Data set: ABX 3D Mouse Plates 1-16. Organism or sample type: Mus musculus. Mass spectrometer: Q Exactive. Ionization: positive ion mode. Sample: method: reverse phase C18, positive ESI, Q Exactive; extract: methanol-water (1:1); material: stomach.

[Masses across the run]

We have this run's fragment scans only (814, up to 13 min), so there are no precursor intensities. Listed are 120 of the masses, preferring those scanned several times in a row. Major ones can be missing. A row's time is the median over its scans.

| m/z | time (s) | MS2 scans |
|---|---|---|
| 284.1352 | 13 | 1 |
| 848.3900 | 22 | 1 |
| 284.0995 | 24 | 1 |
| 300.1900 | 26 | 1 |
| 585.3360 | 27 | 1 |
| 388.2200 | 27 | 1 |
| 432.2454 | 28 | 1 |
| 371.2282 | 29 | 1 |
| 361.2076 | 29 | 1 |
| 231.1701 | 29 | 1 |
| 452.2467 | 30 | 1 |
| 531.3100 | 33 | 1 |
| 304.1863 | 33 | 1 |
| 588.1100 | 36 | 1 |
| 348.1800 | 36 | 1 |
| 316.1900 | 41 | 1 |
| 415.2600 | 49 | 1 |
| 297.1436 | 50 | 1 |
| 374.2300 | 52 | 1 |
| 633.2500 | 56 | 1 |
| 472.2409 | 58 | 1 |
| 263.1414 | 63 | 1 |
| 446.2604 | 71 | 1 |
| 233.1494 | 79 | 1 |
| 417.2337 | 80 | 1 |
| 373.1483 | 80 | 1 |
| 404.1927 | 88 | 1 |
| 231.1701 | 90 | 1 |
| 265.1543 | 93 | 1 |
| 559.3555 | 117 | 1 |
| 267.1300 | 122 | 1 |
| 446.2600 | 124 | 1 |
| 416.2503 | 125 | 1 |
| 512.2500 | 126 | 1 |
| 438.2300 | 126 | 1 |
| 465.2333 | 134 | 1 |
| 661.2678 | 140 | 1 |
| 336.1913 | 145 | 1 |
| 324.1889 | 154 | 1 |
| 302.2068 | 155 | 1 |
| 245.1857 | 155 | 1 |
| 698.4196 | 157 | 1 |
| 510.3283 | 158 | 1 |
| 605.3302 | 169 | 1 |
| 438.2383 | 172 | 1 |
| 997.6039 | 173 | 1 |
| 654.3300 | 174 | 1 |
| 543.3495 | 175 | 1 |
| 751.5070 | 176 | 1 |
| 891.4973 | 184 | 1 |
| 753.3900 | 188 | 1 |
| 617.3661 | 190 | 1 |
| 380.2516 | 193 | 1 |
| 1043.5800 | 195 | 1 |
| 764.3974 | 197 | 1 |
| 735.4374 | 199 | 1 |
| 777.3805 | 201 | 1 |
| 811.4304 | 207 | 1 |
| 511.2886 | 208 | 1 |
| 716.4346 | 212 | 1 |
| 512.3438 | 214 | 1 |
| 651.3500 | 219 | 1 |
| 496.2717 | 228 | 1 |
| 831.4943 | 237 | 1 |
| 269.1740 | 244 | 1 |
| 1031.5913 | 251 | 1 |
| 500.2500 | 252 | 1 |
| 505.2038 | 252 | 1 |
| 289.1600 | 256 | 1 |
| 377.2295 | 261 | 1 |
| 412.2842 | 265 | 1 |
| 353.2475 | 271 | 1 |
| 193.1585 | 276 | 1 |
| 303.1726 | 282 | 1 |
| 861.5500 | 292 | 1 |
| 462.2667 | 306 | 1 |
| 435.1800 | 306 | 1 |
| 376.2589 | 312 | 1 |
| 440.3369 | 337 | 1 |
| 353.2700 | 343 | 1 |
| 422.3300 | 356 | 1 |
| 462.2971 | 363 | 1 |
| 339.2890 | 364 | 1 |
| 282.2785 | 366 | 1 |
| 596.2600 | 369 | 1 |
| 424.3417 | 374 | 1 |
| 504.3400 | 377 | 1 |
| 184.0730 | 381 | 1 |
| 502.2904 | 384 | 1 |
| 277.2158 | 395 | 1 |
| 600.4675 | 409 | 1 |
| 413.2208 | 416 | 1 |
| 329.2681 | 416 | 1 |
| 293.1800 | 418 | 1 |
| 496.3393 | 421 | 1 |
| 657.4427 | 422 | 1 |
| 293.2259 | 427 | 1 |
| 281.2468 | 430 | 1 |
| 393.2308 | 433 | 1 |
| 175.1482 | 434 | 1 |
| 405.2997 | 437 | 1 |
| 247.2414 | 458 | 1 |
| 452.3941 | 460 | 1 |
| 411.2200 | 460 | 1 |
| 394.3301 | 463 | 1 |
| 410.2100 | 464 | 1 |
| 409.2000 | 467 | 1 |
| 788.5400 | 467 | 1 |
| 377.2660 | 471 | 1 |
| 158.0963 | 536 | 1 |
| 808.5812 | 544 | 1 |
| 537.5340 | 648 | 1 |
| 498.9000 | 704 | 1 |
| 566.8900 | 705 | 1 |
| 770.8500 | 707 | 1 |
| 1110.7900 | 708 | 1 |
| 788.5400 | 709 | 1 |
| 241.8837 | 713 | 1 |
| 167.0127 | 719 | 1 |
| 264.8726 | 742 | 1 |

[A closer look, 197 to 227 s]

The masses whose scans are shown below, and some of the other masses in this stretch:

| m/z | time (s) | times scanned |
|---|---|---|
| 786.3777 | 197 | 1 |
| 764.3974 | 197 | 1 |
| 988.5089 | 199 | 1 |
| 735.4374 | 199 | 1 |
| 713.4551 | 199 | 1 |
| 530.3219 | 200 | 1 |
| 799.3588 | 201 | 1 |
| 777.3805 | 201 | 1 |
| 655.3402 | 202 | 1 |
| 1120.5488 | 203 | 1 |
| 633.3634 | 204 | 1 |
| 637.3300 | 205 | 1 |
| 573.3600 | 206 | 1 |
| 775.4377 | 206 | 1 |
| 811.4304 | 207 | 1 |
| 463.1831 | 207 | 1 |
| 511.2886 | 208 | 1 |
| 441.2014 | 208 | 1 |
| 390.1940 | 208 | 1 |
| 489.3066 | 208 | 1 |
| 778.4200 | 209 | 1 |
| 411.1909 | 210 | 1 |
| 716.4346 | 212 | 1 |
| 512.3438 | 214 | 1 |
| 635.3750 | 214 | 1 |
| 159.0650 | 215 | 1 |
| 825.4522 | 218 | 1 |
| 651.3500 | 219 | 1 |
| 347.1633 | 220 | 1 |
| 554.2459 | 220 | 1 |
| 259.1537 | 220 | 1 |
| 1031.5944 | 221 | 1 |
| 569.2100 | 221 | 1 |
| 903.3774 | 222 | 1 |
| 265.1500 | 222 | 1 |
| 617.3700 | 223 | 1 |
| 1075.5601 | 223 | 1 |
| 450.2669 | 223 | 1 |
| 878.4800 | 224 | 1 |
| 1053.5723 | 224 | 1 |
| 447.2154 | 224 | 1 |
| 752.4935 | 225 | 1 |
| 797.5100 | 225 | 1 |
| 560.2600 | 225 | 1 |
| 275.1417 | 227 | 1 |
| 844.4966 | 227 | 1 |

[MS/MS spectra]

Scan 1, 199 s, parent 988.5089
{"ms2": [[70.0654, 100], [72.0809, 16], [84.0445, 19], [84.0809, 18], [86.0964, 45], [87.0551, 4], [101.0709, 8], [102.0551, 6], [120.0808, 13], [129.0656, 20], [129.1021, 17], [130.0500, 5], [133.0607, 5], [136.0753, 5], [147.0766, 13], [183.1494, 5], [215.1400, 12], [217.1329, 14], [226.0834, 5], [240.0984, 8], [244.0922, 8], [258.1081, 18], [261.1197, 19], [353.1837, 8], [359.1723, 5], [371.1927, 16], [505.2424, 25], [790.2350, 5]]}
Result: Best ion formula, uncertain: C45H70N11O14+. This ion alone may not settle the call.
Peak formulas, by exact mass:
- 70.0654 C4H8N+
- 72.0809 C4H10N+
- 84.0445 C4H6NO+
- 84.0809 C5H10N+
- 86.0964 C5H12N+
- 87.0551 C3H7N2O+
- 101.0709 C4H9N2O+
- 102.0551 C4H8NO2+
- 120.0808 C8H10N+
- 129.0656 C5H9N2O2+
- 130.0500 C5H8NO3+
- 133.0607 C4H9N2O3+
- 136.0753 C8H10NO+
- 147.0766 C5H11N2O3+
- 183.1494 C10H19N2O+
- 215.1400 C10H19N2O3+
- 217.1329 C13H17N2O+
- 226.0834 C10H8N7+
- 244.0922 C9H14N3O5+
- 258.1081 C10H16N3O5+
- 353.1837 C17H21N8O+

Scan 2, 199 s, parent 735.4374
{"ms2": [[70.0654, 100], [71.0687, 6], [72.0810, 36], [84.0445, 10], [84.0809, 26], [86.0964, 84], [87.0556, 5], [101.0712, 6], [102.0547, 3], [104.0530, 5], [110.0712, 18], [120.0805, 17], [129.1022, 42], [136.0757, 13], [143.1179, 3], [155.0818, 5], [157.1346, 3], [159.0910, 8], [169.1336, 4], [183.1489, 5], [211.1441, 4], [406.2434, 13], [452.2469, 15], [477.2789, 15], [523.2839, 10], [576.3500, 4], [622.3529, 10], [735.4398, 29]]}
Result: Low-mass fragments fit 136.0757 C8H10NO+, 120.0805 C8H10N+, 110.0712 C5H8N3+, 101.0712 C4H9N2O+, 86.0964 C5H12N+, 84.0809 C5H10N+, 84.0445 C4H6NO+, 72.0810 C4H10N+, 70.0654 C4H8N+.

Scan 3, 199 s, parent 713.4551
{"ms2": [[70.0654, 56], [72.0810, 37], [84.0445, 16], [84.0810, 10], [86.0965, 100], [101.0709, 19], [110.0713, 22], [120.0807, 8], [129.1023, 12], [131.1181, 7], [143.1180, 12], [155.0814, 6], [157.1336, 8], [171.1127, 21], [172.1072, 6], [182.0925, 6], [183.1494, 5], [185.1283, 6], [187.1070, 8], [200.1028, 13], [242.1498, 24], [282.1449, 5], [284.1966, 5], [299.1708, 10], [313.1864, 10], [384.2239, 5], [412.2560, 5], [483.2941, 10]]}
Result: Best ion formula, uncertain: C33H61N8O9+.
Peak formulas, by exact mass:
- 70.0654 C4H8N+
- 72.0810 C4H10N+
- 84.0445 C4H6NO+
- 84.0810 C5H10N+
- 86.0965 C5H12N+
- 101.0709 C4H9N2O+
- 110.0713 C5H8N3+
- 120.0807 C8H10N+
- 131.1181 C6H15N2O+
- 143.1180 C7H15N2O+
- 155.0814 C7H11N2O2+
- 157.1336 C8H17N2O+
- 171.1127 C8H15N2O2+
- 172.1072 C7H14N3O2+
- 182.0925 C8H12N3O2+
- 183.1494 C10H19N2O+
- 185.1283 C9H17N2O2+
- 187.1070 C8H15N2O3+
- 200.1028 C8H14N3O3+
- 242.1498 C11H20N3O3+
- 282.1449 C13H20N3O4+
- 284.1966 C14H26N3O3+
- 412.2560 C19H34N5O5+

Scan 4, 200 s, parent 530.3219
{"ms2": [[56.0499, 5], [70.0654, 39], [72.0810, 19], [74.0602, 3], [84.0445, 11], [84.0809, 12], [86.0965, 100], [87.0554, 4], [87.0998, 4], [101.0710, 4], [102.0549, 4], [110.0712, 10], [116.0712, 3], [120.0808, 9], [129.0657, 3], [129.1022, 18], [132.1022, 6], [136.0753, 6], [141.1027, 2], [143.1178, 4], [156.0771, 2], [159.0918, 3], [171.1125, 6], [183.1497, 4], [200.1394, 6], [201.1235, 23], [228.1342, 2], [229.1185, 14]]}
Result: Candidate ion formulas, none certain: C29H44N3O6+ 0.45. Low-mass fragments fit 171.1125 C8H15N2O2+, 136.0753 C8H10NO+, 132.1022 C6H14NO2+, 120.0808 C8H10N+, 110.0712 C5H8N3+, 86.0965 C5H12N+, 84.0809 C5H10N+, 84.0445 C4H6NO+, 72.0810 C4H10N+, 70.0654 C4H8N+.

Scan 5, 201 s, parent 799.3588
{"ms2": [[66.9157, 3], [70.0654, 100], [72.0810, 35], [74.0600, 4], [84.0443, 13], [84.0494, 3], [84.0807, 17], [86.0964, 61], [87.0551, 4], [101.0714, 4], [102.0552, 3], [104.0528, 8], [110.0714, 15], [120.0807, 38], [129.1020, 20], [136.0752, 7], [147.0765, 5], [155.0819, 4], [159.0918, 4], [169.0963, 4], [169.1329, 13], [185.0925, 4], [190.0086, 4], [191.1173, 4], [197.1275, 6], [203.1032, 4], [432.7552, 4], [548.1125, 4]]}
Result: Best ion formula, uncertain: C32H56N8NaO12S+. This ion alone may not settle the call.
Peak formulas, by exact mass:
- 70.0654 C4H8N+
- 72.0810 C4H10N+
- 74.0600 C3H8NO+
- 84.0443 C4H6NO+
- 84.0807 C5H10N+
- 86.0964 C5H12N+
- 101.0714 C4H9N2O+
- 104.0528 C4H10NS+
- 110.0714 C5H8N3+
- 120.0807 C8H10N+
- 136.0752 C8H10NO+
- 147.0765 C5H11N2O3+
- 159.0918 C10H11N2+
- 169.1329 C9H17N2O+

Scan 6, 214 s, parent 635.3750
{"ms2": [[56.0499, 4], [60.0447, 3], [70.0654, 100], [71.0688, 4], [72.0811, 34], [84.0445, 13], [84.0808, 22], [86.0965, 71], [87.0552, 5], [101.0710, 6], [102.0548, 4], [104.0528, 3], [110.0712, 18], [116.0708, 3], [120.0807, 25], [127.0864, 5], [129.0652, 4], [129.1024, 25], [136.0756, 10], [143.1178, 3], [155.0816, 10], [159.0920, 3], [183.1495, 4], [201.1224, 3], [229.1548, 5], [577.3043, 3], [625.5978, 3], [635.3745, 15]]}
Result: Best ion formula, uncertain: C31H51N6O8+. This ion alone may not settle the call.
Peak formulas, by exact mass:
- 70.0654 C4H8N+
- 72.0811 C4H10N+
- 84.0445 C4H6NO+
- 84.0808 C5H10N+
- 86.0965 C5H12N+
- 87.0552 C3H7N2O+
- 101.0710 C4H9N2O+
- 102.0548 C4H8NO2+
- 110.0712 C5H8N3+
- 120.0807 C8H10N+
- 127.0864 C6H11N2O+
- 136.0756 C8H10NO+
- 155.0816 C7H11N2O2+
- 183.1495 C10H19N2O+
- 229.1548 C11H21N2O3+
- 635.3745 C31H51N6O8+ (precursor)

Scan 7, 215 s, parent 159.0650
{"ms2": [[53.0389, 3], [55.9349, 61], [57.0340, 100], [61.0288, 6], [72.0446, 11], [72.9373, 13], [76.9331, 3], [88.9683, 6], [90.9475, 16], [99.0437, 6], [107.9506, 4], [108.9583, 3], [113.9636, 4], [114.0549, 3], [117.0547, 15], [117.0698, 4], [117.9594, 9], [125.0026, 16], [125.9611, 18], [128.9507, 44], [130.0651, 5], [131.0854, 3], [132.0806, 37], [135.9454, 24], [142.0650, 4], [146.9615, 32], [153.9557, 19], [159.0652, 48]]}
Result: Best ion formula, uncertain: C7H11O4+.

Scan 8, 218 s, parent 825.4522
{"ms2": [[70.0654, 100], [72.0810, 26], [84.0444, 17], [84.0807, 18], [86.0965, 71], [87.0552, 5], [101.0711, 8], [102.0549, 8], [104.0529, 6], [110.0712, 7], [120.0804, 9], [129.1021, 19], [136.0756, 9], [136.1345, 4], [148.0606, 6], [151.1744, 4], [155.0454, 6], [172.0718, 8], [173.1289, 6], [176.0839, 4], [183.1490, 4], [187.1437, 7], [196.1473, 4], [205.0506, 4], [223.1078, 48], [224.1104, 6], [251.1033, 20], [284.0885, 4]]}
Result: Best ion formula, uncertain: C41H61N8O10+. A better scan would help confirm this.
Peak formulas, by exact mass:
- 70.0654 C4H8N+
- 72.0810 C4H10N+
- 84.0444 C4H6NO+
- 84.0807 C5H10N+
- 86.0965 C5H12N+
- 87.0552 C3H7N2O+
- 101.0711 C4H9N2O+
- 102.0549 C4H8NO2+
- 110.0712 C5H8N3+
- 120.0804 C8H10N+
- 136.0756 C8H10NO+
- 148.0606 C5H10NO4+
- 155.0454 C6H7N2O3+
- 172.0718 C6H10N3O3+
- 173.1289 C8H17N2O2+
- 183.1490 C10H19N2O+
- 187.1437 C9H19N2O2+
- 223.1078 C11H15N2O3+

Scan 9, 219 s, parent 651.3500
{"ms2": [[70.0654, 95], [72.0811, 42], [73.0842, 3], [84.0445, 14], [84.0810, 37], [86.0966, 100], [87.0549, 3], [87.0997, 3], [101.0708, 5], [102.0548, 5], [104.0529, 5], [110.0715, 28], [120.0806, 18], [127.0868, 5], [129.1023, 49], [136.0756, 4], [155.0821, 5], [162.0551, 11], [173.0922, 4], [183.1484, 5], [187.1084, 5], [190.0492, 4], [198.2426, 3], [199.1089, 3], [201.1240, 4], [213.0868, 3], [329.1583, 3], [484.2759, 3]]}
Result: Best ion formula, uncertain: C34H47N6O7+. A better scan would help confirm this.
Peak formulas, by exact mass:
- 70.0654 C4H8N+
- 72.0811 C4H10N+
- 84.0445 C4H6NO+
- 84.0810 C5H10N+
- 86.0966 C5H12N+
- 101.0708 C4H9N2O+
- 102.0548 C4H8NO2+
- 110.0715 C5H8N3+
- 120.0806 C8H10N+
- 127.0868 C6H11N2O+
- 136.0756 C8H10NO+
- 155.0821 C7H11N2O2+
- 162.0551 C9H8NO2+
- 183.1484 C10H19N2O+
- 187.1084 C8H15N2O3+

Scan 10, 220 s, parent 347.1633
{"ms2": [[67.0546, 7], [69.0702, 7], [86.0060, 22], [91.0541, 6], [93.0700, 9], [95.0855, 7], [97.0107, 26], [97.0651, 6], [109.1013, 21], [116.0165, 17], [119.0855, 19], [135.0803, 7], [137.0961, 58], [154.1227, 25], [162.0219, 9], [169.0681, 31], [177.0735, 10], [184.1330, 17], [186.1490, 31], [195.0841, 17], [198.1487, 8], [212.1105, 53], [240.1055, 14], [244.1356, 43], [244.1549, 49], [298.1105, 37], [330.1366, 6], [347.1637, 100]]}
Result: Ion C15H27N2O5S+; neutral C15H26N2O5S, RDBE 4; structure open.
Peak formulas, by exact mass:
- 67.0546 C5H7+
- 69.0702 C5H9+
- 86.0060 C3H4NS+
- 91.0541 C7H7+
- 93.0700 C7H9+
- 95.0855 C7H11+
- 97.0107 C5H5S+
- 97.0651 C6H9O+
- 109.1013 C8H13+
- 116.0165 C4H6NOS+
- 119.0855 C9H11+
- 135.0803 C9H11O+
- 137.0961 C9H13O+
- 154.1227 C9H16NO+
- 162.0219 C5H8NO3S+
- 169.0681 C9H13OS+
- 177.0735 C11H13S+
- 184.1330 C10H18NO2+
- 186.1490 C10H20NO2+
- 195.0841 C11H15OS+
- 198.1487 C11H20NO2+
- 212.1105 C11H18NOS+
- 240.1055 C12H18NO2S+
- 244.1356 C12H22NO2S+
- 244.1549 C12H22NO4+
- 298.1105 C14H20NO4S+
- 330.1366 C15H24NO5S+ loss of NH3
- 347.1637 C15H27N2O5S+ (precursor)

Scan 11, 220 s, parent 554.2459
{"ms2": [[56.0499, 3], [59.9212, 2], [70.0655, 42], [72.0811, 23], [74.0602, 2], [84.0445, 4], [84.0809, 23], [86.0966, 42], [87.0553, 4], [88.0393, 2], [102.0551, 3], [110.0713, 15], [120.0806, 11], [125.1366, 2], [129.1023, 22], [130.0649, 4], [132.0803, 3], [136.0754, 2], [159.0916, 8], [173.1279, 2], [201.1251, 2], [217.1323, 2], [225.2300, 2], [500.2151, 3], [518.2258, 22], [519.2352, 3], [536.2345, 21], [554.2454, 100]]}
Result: Candidate ion formulas, none certain: C27H37N3NaO8+ 0.37. Neutral losses: 2 H2O to 518.2258. Low-mass fragments fit 159.0916 C10H11N2+, 136.0754 C8H10NO+, 132.0803 C9H10N+, 130.0649 C9H8N+, 120.0806 C8H10N+, 110.0713 C5H8N3+, 102.0551 C4H8NO2+, 88.0393 C3H6NO2+, 87.0553 C3H7N2O+, 86.0966 C5H12N+, 84.0809 C5H10N+, 84.0445 C4H6NO+, 74.0602 C3H8NO+, 72.0811 C4H10N+, 70.0655 C4H8N+, 56.0499 C3H6N+.

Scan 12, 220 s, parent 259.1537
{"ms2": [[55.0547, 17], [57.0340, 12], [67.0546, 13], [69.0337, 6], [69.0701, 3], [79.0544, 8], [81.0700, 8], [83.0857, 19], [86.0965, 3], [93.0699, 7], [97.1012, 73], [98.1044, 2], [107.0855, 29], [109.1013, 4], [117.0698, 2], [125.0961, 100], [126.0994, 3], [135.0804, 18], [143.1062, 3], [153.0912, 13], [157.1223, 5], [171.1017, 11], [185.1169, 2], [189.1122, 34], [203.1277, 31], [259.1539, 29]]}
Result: C13H23O5+; most likely C13H22O5 as [M+H]+. No structure assigned. Likely class: Fatty Acyls.
Candidates for C13H22O5 [M+H]+, with the chance of each:
- 0.05 COC(=O)CCCCCCCC(=O)OCC1CO1 (in silico)
- 0.04 9-[(3-methyloxiran-2-yl)methoxy]-9-oxononanoic acid, CC1OC1COC(=O)CCCCCCCC(=O)O
- 0.03 10-(oxiran-2-ylmethoxy)-10-oxodecanoic acid, O=C(O)CCCCCCCCC(=O)OCC1CO1
- 0.88 something else
Peak formulas, by exact mass:
- 55.0547 C4H7+
- 57.0340 C3H5O+
- 67.0546 C5H7+
- 69.0337 C4H5O+
- 79.0544 C6H7+
- 81.0700 C6H9+
- 83.0857 C6H11+
- 93.0699 C7H9+
- 97.1012 C7H13+
- 107.0855 C8H11+
- 109.1013 C8H13+
- 125.0961 C8H13O+
- 135.0804 C9H11O+
- 153.0912 C9H13O2+
- 157.1223 C9H17O2+
- 171.1017 C9H15O3+ loss of C4H8O2
- 189.1122 C9H17O4+ loss of C4H6O
- 203.1277 C10H19O4+ loss of C3H4O
- 259.1539 C13H23O5+ (precursor)

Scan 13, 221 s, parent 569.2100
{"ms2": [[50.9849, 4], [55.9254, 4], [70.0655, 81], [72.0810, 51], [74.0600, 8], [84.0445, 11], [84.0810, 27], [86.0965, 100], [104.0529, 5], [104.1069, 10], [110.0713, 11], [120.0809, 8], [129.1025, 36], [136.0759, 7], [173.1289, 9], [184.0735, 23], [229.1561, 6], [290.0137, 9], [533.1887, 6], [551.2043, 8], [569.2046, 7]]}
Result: Candidate ion formulas, none certain: C27H34N2NaO10+ 0.13; C25H29N8O8+ 0.08. Low-mass fragments fit 173.1289 C8H17N2O2+, 136.0759 C8H10NO+, 120.0809 C8H10N+, 110.0713 C5H8N3+, 104.1069 C5H14NO+, 86.0965 C5H12N+, 84.0810 C5H10N+, 84.0445 C4H6NO+, 74.0600 C3H8NO+, 72.0810 C4H10N+, 70.0655 C4H8N+.

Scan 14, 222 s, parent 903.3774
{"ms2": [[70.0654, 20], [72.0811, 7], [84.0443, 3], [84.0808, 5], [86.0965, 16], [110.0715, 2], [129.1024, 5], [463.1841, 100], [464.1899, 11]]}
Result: [2M+Na]+ of C24H28N2O6; best candidate, uncertain: Diferuloyl putrescine, COc1cc(C=CC(=O)NCCCCNC(=O)C=Cc2ccc(O)c(OC)c2)ccc1O. This ion alone may not settle the call.
Peak formulas, by exact mass:
- 70.0654 C4H8N+
- 72.0811 C4H10N+
- 84.0808 C5H10N+
- 86.0965 C5H12N+
- 463.1841 C24H28N2NaO6+

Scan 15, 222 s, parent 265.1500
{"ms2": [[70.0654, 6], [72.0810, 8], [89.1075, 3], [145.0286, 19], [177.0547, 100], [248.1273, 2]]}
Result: Low-mass fragments fit 72.0810 C4H10N+, 70.0654 C4H8N+.

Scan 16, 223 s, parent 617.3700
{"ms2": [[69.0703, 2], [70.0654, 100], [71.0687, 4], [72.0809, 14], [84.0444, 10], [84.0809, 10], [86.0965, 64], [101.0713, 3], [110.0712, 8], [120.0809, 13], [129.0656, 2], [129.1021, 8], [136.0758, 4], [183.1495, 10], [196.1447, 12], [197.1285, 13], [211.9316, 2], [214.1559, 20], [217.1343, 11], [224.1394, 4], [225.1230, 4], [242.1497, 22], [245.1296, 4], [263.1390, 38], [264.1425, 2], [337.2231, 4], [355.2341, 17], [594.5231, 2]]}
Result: Low-mass fragments fit 120.0809 C8H10N+, 110.0712 C5H8N3+, 86.0965 C5H12N+, 84.0809 C5H10N+, 84.0444 C4H6NO+, 72.0809 C4H10N+, 70.0654 C4H8N+.

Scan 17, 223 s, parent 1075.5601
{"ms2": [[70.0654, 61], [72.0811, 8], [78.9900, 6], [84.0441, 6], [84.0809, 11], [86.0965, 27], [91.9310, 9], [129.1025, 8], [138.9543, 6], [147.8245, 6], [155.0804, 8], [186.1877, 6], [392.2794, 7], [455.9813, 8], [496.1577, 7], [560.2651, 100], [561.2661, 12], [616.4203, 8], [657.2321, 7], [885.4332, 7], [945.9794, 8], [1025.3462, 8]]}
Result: Low-mass fragments fit 86.0965 C5H12N+, 84.0809 C5H10N+, 84.0441 C4H6NO+, 72.0811 C4H10N+, 70.0654 C4H8N+.

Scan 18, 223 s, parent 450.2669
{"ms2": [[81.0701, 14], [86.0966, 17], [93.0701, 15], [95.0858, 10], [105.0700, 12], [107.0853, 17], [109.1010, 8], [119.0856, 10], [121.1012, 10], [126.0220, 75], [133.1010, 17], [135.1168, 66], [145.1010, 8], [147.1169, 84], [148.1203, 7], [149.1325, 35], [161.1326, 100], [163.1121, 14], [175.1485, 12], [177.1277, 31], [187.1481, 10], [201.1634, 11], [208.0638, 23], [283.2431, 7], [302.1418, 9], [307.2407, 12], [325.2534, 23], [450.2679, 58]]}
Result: [M+H-2H2O]+ of C25H43NO6S; a weak lead is CC(CC(=O)NCCS(=O)(=O)O)C1CCC2C3C(O)CC4CC(O)CCC4(C)C3CCC12C or something close to it. Likely class: Steroids and steroid derivatives.
Peak formulas, by exact mass:
- 81.0701 C6H9+
- 86.0966 C5H12N+
- 93.0701 C7H9+
- 95.0858 C7H11+
- 105.0700 C8H9+
- 107.0853 C8H11+
- 109.1010 C8H13+
- 119.0856 C9H11+
- 121.1012 C9H13+
- 126.0220 C2H8NO3S+
- 133.1010 C10H13+
- 135.1168 C10H15+
- 145.1010 C11H13+
- 147.1169 C11H15+
- 149.1325 C11H17+
- 161.1326 C12H17+
- 163.1121 C11H15O+
- 175.1485 C13H19+
- 177.1277 C12H17O+
- 187.1481 C14H19+
- 201.1634 C15H21+
- 208.0638 C7H14NO4S+
- 302.1418 C14H24NO4S+
- 325.2534 C23H33O+
- 450.2679 C25H40NO4S+ (precursor)

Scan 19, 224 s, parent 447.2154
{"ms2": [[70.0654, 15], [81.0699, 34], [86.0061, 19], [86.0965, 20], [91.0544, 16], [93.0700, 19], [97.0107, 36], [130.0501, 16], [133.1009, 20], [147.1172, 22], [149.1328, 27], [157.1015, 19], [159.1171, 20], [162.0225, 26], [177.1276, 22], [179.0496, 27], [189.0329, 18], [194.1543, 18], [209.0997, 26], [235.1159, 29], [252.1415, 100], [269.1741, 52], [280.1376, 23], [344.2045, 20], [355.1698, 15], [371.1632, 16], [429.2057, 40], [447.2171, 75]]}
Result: Candidate ion formulas, none certain: C20H35N2O7S+ 0.42. Neutral losses: H2O to 429.2057. Low-mass fragments fit 159.1171 C12H15+, 157.1015 C12H13+, 149.1328 C11H17+, 147.1172 C11H15+, 133.1009 C10H13+, 130.0501 C5H8NO3+, 93.0700 C7H9+, 91.0544 C7H7+, 86.0965 C5H12N+, 81.0699 C6H9+, 70.0654 C4H8N+.

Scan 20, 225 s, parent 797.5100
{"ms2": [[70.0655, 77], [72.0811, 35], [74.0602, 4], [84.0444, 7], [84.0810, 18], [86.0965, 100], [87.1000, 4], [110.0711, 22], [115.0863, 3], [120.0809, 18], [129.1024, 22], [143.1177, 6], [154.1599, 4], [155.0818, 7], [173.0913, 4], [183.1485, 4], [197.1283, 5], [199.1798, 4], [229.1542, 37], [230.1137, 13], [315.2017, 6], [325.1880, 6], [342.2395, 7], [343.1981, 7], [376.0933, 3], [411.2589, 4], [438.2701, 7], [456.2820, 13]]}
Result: Low-mass fragments fit 155.0818 C7H11N2O2+, 143.1177 C7H15N2O+, 120.0809 C8H10N+, 110.0711 C5H8N3+, 86.0965 C5H12N+, 84.0810 C5H10N+, 84.0444 C4H6NO+, 72.0811 C4H10N+, 70.0655 C4H8N+.

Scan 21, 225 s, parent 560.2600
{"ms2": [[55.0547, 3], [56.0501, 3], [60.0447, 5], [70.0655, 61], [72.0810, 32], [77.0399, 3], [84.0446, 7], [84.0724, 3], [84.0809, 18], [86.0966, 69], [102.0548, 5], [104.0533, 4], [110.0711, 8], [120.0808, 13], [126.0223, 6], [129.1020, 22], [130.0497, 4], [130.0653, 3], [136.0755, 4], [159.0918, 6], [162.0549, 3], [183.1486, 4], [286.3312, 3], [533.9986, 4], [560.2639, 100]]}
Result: Candidate ion formulas, none certain: C28H38N3O9+ 0.34; C29H42N3O4S2+ 0.20. Low-mass fragments fit 159.0918 C10H11N2+, 136.0755 C8H10NO+, 130.0497 C5H8NO3+, 120.0808 C8H10N+, 110.0711 C5H8N3+, 102.0548 C4H8NO2+, 86.0966 C5H12N+, 84.0809 C5H10N+, 84.0446 C4H6NO+, 72.0810 C4H10N+, 70.0655 C4H8N+, 60.0447 C2H6NO+, 55.0547 C4H7+.

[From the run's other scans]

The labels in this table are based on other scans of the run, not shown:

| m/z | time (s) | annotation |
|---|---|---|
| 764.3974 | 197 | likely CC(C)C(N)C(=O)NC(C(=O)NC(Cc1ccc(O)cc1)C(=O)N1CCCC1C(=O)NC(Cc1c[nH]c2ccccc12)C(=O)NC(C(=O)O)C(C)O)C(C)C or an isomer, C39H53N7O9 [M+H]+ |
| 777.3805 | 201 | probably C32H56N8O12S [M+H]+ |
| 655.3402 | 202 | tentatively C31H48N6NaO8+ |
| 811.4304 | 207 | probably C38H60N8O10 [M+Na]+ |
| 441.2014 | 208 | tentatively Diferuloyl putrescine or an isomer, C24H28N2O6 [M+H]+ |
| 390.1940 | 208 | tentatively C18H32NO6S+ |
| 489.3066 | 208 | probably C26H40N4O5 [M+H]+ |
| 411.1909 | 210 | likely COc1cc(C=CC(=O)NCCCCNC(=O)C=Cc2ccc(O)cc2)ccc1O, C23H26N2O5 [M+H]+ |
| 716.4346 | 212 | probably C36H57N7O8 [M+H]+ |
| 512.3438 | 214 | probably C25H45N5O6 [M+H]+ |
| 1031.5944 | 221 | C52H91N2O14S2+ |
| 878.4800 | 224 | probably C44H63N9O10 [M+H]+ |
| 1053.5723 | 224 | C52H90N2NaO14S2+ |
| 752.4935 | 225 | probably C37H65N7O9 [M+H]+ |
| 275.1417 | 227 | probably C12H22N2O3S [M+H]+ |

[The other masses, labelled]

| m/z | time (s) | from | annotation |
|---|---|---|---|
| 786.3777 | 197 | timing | probably [M+Na]+ of the molecule that gives 764.3974 (C39H53N7O9) |
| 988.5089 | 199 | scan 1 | tentatively C45H70N11O14+ |
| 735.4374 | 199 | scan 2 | unknown |
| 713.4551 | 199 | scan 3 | tentatively C33H61N8O9+ |
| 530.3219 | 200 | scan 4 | unknown |
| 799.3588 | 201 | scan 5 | tentatively C32H56N8NaO12S+ |
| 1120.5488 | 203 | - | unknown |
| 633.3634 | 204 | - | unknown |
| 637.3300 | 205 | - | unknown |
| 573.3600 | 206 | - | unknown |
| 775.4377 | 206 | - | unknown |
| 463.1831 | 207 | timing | probably [M+Na]+ of the molecule that gives 441.2014 (tentatively Diferuloyl putrescine or an isomer) |
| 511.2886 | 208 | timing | probably [M+Na]+ of the molecule that gives 489.3066 (C26H40N4O5) |
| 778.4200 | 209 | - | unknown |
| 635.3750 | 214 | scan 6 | tentatively C31H51N6O8+ |
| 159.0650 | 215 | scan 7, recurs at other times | tentatively C7H11O4+ (perhaps background, or a peak's tail) |
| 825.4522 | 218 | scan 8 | tentatively C41H61N8O10+ |
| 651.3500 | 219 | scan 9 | tentatively C34H47N6O7+ |
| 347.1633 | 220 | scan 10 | C15H27N2O5S+ |
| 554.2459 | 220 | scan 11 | unknown |
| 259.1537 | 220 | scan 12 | probably C13H22O5 [M+H]+ |
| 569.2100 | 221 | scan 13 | unknown |
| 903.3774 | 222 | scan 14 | tentatively Diferuloyl putrescine, C24H28N2O6 [2M+Na]+ |
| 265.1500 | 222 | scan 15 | unknown |
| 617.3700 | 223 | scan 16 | unknown |
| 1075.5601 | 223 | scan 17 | unknown |
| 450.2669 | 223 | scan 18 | tentatively CC(CC(=O)NCCS(=O)(=O)O)C1CCC2C3C(O)CC4CC(O)CCC4(C)C3CCC12C or an isomer, C25H43NO6S [M+H-2H2O]+ |
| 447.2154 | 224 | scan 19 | unknown |
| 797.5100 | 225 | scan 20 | unknown |
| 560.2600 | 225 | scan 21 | unknown |
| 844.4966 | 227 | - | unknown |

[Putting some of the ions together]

- At 197 s, 2 masses probably come from one molecule, likely CC(C)C(N)C(=O)NC(C(=O)NC(Cc1ccc(O)cc1)C(=O)N1CCCC1C(=O)NC(Cc1c[nH]c2ccccc12)C(=O)NC(C(=O)O)C(C)O)C(C)C or an isomer (C39H53N7O9): 764.3974 [M+H]+ and 786.3777 [M+Na]+.
- At 208 s, 2 masses probably come from one molecule, tentatively Diferuloyl putrescine or an isomer (C24H28N2O6): 441.2014 [M+H]+ and 463.1831 [M+Na]+.
- At 208 s, 2 masses probably come from one molecule, C26H40N4O5: 489.3066 [M+H]+ and 511.2886 [M+Na]+.